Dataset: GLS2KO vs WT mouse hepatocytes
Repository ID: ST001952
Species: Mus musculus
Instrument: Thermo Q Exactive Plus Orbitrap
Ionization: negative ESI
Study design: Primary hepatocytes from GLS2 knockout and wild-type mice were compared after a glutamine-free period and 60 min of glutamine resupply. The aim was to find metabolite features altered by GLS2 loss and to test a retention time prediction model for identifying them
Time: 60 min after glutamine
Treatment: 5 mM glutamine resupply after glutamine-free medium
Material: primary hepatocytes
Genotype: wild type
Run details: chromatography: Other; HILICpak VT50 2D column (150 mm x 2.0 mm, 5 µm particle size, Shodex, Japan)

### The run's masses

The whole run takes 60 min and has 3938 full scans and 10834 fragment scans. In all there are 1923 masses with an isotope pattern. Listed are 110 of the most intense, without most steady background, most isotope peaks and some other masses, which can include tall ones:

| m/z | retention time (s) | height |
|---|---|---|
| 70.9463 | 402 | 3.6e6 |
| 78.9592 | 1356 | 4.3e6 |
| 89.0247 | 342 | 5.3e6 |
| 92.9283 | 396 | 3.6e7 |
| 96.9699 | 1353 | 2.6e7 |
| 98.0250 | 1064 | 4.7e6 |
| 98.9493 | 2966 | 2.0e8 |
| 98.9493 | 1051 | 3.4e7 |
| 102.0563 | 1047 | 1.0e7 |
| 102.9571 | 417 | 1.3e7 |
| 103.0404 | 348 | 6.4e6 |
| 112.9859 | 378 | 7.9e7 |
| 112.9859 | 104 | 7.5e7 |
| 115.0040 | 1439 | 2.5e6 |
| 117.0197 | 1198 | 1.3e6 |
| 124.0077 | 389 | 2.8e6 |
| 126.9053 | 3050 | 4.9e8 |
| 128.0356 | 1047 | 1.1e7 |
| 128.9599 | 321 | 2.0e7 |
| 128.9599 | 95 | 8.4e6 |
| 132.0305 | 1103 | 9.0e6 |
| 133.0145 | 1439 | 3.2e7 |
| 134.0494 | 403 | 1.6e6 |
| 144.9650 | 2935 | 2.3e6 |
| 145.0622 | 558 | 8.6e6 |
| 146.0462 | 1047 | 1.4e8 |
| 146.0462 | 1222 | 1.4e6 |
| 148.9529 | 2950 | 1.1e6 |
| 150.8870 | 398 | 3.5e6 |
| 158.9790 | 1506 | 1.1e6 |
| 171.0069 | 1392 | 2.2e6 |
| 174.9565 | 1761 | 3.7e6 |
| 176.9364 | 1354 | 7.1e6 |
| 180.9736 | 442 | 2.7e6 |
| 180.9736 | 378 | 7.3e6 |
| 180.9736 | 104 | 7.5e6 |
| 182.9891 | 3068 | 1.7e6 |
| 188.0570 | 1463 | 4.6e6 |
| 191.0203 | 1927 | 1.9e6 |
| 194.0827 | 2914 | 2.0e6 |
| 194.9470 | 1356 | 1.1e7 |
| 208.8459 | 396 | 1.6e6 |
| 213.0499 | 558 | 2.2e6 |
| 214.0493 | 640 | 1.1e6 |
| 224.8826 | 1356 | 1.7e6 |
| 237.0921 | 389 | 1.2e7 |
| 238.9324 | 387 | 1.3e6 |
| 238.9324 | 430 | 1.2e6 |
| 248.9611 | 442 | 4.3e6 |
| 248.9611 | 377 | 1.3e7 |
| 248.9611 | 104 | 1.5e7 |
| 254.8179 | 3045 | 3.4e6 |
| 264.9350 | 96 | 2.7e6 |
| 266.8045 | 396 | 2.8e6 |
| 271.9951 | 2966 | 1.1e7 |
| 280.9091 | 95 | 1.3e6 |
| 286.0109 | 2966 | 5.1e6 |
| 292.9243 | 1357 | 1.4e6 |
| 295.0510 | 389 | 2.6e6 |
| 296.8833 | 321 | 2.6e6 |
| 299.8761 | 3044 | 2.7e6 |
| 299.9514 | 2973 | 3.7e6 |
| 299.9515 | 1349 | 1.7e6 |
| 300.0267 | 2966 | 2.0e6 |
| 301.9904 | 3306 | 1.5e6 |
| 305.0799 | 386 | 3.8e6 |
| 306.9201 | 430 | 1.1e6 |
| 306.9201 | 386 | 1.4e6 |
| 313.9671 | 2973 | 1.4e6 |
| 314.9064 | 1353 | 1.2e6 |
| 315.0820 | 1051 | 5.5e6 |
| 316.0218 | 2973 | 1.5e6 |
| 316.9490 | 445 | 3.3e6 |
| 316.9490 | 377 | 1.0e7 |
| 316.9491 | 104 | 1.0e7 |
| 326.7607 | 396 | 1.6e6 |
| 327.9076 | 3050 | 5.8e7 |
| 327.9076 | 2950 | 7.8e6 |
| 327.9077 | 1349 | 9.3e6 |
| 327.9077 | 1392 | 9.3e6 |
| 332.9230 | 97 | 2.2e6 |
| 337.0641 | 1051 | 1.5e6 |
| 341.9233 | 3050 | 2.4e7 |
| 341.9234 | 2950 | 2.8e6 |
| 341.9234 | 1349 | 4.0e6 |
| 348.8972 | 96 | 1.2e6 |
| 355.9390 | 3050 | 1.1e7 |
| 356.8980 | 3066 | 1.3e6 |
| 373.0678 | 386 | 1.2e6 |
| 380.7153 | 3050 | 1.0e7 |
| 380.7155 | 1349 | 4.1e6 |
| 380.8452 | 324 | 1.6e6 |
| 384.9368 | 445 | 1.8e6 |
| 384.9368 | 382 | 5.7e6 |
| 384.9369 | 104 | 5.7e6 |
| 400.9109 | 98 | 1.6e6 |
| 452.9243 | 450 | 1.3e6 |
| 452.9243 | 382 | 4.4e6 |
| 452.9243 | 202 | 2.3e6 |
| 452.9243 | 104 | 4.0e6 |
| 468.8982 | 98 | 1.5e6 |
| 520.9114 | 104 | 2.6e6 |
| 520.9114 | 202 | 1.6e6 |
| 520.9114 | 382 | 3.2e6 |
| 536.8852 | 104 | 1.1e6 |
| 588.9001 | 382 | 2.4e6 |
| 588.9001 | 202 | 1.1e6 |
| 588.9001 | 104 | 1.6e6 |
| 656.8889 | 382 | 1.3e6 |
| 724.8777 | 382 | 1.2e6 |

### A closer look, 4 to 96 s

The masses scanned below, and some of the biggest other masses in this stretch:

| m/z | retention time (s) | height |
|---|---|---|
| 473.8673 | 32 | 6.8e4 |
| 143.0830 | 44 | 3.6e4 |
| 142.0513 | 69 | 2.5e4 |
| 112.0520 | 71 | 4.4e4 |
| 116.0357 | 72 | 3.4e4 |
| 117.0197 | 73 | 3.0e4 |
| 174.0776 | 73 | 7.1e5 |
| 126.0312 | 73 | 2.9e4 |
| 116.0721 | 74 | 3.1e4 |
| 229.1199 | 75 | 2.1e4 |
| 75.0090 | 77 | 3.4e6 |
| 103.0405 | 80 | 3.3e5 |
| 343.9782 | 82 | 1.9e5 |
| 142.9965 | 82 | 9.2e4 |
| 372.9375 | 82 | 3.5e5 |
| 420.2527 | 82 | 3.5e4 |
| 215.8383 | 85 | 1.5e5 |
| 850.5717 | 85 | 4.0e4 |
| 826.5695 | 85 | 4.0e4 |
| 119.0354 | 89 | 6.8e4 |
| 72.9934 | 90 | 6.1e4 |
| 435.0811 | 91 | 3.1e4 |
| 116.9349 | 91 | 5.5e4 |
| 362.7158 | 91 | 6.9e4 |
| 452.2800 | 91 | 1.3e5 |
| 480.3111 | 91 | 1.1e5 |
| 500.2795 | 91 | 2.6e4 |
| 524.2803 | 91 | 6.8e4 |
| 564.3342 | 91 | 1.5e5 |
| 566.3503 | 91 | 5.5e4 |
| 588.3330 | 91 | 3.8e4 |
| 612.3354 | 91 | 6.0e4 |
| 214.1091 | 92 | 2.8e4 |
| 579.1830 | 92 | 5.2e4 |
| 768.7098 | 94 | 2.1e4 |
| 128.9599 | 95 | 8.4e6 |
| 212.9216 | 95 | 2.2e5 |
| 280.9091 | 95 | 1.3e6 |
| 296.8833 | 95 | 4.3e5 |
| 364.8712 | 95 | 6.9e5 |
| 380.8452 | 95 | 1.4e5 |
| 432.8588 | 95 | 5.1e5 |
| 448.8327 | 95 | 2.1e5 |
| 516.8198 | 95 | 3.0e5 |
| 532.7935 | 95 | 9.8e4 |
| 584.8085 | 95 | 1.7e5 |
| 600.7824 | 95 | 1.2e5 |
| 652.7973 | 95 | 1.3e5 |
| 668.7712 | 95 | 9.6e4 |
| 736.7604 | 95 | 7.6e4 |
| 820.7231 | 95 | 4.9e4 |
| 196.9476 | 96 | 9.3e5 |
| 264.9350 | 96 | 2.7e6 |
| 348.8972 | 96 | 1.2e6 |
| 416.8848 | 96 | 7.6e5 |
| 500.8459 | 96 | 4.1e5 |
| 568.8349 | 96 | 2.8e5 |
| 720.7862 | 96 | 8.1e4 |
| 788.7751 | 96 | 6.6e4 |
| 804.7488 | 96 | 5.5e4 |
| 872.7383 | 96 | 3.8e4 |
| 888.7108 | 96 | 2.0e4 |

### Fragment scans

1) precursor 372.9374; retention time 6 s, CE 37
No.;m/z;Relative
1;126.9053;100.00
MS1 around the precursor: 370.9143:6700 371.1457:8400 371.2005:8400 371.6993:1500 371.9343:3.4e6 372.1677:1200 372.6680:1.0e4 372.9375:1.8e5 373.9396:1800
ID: Likely inorganic or metal-containing ion. Estimated probability 0.65.

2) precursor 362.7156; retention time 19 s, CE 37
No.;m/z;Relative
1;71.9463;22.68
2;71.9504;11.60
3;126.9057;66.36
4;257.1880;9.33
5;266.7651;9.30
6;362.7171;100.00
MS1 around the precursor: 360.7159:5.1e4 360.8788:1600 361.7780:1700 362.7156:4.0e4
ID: Likely inorganic or metal-containing ion. Estimated probability 0.65.

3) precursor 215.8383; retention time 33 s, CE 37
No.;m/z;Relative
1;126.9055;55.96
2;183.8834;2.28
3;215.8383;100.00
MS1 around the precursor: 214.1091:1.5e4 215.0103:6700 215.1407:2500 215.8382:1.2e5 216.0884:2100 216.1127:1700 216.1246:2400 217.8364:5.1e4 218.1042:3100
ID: Likely inorganic or metal-containing ion. Estimated probability 0.65.

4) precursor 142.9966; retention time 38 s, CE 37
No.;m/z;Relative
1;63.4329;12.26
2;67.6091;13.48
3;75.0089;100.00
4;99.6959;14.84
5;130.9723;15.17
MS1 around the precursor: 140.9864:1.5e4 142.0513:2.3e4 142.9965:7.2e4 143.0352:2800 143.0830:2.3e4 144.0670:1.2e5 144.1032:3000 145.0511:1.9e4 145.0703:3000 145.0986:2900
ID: Tentatively Glycolic acid, O=C(O)CO (C2H4O3, [M-H+HCOONa]-). This ion alone may not settle the call. Estimated probability 0.62.
Assigned peaks:
- 75.0089 C2H3O3-

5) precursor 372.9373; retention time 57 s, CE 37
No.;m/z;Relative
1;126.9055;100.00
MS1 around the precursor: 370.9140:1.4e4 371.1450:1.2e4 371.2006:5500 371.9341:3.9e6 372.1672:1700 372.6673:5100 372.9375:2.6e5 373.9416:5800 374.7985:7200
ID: Likely inorganic or metal-containing ion. Estimated probability 0.65.

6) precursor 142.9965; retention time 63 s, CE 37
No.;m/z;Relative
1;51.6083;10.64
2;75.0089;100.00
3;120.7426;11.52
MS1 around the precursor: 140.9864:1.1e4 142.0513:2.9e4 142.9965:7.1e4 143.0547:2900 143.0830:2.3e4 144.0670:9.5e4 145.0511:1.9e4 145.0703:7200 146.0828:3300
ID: Best ion formula, uncertain: C3H4NaO5-. This ion alone may not settle the call. Estimated probability 0.64.
Assigned peaks:
- 75.0089 C2H3O3-

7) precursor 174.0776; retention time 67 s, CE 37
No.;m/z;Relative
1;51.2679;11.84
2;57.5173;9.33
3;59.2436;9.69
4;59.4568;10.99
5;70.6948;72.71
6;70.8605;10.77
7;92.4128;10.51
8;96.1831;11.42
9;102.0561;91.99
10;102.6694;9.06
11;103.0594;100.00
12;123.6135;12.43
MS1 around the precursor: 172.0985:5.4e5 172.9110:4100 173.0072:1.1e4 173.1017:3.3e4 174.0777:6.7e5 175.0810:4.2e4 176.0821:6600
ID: Likely formula C7H13NO4 ([M-H]-, ion C7H12NO4-). Much of the strong signal is not assigned to this ion.

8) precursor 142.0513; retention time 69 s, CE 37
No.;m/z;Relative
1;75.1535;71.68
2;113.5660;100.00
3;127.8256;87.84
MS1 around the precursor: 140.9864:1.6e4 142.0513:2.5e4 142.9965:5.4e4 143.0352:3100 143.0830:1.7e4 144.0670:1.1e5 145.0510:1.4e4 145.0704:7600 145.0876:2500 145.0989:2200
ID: Best ion formula, uncertain: C6H8NO3-. This ion alone may not settle the call. Much of the strong signal is not assigned to this ion.

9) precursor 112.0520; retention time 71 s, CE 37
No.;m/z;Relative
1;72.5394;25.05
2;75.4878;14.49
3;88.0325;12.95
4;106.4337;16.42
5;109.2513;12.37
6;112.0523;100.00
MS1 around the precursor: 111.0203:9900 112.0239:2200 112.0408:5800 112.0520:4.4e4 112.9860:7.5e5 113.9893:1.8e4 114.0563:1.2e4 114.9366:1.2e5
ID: Ion formula C4H6N3O-; adduct and structure open. A better scan would help confirm this.

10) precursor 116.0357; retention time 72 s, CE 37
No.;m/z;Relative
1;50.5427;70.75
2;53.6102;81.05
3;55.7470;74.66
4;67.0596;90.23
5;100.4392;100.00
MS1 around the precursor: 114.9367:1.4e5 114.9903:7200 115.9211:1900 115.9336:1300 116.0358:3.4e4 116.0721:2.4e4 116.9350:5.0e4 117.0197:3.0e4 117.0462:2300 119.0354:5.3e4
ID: Ion formula C4H6NO3-; adduct and structure open. A better scan would help confirm this. Much of the strong signal is not assigned to this ion.

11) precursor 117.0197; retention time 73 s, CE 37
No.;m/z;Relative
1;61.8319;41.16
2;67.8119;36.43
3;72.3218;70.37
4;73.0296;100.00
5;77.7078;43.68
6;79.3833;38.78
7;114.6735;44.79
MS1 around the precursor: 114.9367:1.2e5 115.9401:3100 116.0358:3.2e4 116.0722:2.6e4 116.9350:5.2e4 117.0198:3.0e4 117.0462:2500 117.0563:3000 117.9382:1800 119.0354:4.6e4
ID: Ion formula C4H5O4-; adduct and structure open. A better scan would help confirm this. The spectrum may be mixed.

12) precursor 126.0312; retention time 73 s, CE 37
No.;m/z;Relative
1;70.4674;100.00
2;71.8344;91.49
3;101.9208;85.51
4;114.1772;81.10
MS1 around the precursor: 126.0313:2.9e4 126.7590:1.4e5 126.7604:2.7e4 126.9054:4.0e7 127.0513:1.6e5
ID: Best ion formula, uncertain: C4H4N3O2-. This ion alone may not settle the call. Much of the strong signal is not assigned to this ion. The spectrum may be mixed.

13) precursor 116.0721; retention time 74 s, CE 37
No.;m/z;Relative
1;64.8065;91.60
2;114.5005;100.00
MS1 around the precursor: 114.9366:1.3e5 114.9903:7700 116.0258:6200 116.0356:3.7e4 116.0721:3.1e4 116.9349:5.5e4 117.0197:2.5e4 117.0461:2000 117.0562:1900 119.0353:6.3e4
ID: Ion formula C5H10NO2-; adduct and structure open. A better scan would help confirm this. Much of the strong signal is not assigned to this ion. The spectrum may be mixed.

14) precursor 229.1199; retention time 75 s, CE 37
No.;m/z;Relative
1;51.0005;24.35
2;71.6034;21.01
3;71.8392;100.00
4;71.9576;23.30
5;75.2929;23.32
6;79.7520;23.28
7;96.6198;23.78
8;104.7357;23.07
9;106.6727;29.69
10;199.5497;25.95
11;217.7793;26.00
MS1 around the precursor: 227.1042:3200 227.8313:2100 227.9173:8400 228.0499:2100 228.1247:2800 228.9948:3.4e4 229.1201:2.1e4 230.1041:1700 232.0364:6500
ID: Best ion formula, uncertain: C10H17N2O4-. Much of the strong signal is not assigned to this ion. The spectrum may be mixed.

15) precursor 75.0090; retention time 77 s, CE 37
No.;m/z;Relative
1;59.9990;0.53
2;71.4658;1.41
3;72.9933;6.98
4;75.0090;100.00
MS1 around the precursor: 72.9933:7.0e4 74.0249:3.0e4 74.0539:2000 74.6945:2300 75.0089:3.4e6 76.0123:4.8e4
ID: Ion formula C2H3O3-; adduct and structure open. May be an in-source fragment.

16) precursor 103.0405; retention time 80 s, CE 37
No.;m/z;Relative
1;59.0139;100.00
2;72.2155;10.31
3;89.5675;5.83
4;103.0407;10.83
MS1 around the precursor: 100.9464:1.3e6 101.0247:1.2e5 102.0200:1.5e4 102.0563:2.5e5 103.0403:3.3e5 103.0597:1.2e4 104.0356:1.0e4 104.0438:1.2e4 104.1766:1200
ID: Ion formula C4H7O3-; adduct and structure open. A better scan would help confirm this. Estimated probability 0.98.
Assigned peaks:
- 59.0139 C2H3O2-
- 103.0407 precursor

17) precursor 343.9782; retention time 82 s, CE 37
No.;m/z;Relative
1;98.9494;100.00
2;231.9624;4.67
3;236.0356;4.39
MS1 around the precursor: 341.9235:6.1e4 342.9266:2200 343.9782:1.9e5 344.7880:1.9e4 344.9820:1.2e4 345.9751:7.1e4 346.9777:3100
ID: Likely inorganic or metal-containing ion. Estimated probability 0.65.

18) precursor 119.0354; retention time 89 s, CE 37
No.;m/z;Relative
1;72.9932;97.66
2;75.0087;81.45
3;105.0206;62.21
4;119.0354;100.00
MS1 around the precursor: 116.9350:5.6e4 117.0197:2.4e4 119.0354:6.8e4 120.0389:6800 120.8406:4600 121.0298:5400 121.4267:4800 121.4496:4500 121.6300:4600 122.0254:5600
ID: Ion formula C4H7O4-; adduct and structure open. Estimated probability 1.00.
Assigned peaks:
- 72.9932 C2HO3-
- 75.0087 C2H3O3-
- 105.0206 C3H5O4-
- 119.0354 precursor

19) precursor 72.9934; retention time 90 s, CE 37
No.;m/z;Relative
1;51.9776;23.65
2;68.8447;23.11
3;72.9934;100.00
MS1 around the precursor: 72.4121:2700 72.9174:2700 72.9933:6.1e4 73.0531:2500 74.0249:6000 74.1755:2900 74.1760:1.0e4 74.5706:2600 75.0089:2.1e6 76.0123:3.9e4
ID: Ion formula C2HO3-; adduct and structure open. May be an in-source fragment.

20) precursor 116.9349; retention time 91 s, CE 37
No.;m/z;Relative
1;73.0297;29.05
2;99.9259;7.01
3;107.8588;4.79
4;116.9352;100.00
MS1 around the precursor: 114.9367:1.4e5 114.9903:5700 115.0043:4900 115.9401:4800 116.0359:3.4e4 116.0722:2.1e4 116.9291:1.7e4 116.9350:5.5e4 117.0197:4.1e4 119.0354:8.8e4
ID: Best ion formula, uncertain: C3H2Br-. The spectrum may be mixed.

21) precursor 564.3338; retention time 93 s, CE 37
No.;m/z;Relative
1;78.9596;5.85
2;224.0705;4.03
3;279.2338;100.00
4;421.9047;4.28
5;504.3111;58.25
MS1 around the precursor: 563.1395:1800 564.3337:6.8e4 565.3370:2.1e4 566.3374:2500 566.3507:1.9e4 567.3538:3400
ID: [M+HCOO]- of LPC 18:2, C26H50NO7P (rule-based lipid annotation). Double-bond position and branching are not determined.
Assigned peaks:
- 78.9596 O3P-
- 224.0705 C7H15NO5P-
- 279.2338 C18H31O2-
- 504.3111 C25H47NO7P-

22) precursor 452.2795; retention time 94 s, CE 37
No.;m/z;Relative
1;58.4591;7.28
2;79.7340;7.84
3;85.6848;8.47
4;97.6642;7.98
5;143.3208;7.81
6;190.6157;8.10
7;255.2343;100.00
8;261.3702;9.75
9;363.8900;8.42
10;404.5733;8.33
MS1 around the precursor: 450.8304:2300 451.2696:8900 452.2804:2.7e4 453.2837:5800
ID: Tentatively the lipid LPE 16:0 (C21H44NO7P, [M-H]-). A better scan would help confirm this. Estimated probability 0.53.
Assigned peaks:
- 255.2343 C16H31O2-

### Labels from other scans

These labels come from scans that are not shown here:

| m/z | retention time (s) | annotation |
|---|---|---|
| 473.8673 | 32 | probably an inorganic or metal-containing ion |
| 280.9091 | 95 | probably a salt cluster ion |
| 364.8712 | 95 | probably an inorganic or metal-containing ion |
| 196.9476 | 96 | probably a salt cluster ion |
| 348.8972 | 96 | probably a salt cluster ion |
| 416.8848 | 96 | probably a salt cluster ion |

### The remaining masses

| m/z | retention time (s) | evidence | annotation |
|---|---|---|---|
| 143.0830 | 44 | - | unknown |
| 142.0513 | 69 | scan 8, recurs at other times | tentatively C6H8NO3- (the spectrum may be mixed) (perhaps background, or a peak's tail) |
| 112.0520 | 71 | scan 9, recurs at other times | probably C4H6N3O- (perhaps background, or a peak's tail) |
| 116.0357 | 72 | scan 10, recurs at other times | probably C4H6NO3- (the spectrum may be mixed) (perhaps background, or a peak's tail) |
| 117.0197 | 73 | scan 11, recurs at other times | probably C4H5O4- (the spectrum may be mixed) (perhaps background, or a peak's tail) |
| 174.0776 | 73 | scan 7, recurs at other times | probably C7H13NO4 [M-H]- (the spectrum may be mixed) (perhaps background, or a peak's tail) |
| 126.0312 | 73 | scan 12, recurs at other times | tentatively C4H4N3O2- (the spectrum may be mixed) (perhaps background, or a peak's tail) |
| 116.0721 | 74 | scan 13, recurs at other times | probably C5H10NO2- (the spectrum may be mixed) (perhaps background, or a peak's tail) |
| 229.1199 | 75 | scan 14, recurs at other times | tentatively C10H17N2O4- (the spectrum may be mixed) (perhaps background, or a peak's tail) |
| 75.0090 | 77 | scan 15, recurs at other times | probably C2H3O3- (perhaps background, or a peak's tail) |
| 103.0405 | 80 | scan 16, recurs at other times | probably C4H7O3- (perhaps background, or a peak's tail) |
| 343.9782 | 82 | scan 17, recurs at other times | probably an inorganic or metal-containing ion (perhaps background, or a peak's tail) |
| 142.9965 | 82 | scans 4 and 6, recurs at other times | tentatively Glycolic acid, C2H4O3 [M-H+HCOONa]- (perhaps background, or a peak's tail) |
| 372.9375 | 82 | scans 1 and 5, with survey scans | probably an isotope peak of 371.9342 |
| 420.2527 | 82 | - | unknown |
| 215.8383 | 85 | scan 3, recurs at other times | probably an inorganic or metal-containing ion (perhaps background, or a peak's tail) |
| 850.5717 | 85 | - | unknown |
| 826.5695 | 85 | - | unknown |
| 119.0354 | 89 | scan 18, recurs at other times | C4H7O4- (perhaps background, or a peak's tail) |
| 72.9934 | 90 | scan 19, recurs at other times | probably C2HO3- (perhaps background, or a peak's tail) |
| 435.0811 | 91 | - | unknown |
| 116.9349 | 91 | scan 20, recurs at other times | tentatively C3H2Br- (the spectrum may be mixed) (perhaps background, or a peak's tail) |
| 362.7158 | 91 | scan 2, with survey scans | probably an isotope peak of 360.7163 |
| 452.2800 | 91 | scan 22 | tentatively LPE 16:0, C21H44NO7P [M-H]- |
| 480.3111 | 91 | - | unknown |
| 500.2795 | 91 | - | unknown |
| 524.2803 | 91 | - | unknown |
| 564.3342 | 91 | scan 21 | LPC 18:2, C26H50NO7P [M+HCOO]- |
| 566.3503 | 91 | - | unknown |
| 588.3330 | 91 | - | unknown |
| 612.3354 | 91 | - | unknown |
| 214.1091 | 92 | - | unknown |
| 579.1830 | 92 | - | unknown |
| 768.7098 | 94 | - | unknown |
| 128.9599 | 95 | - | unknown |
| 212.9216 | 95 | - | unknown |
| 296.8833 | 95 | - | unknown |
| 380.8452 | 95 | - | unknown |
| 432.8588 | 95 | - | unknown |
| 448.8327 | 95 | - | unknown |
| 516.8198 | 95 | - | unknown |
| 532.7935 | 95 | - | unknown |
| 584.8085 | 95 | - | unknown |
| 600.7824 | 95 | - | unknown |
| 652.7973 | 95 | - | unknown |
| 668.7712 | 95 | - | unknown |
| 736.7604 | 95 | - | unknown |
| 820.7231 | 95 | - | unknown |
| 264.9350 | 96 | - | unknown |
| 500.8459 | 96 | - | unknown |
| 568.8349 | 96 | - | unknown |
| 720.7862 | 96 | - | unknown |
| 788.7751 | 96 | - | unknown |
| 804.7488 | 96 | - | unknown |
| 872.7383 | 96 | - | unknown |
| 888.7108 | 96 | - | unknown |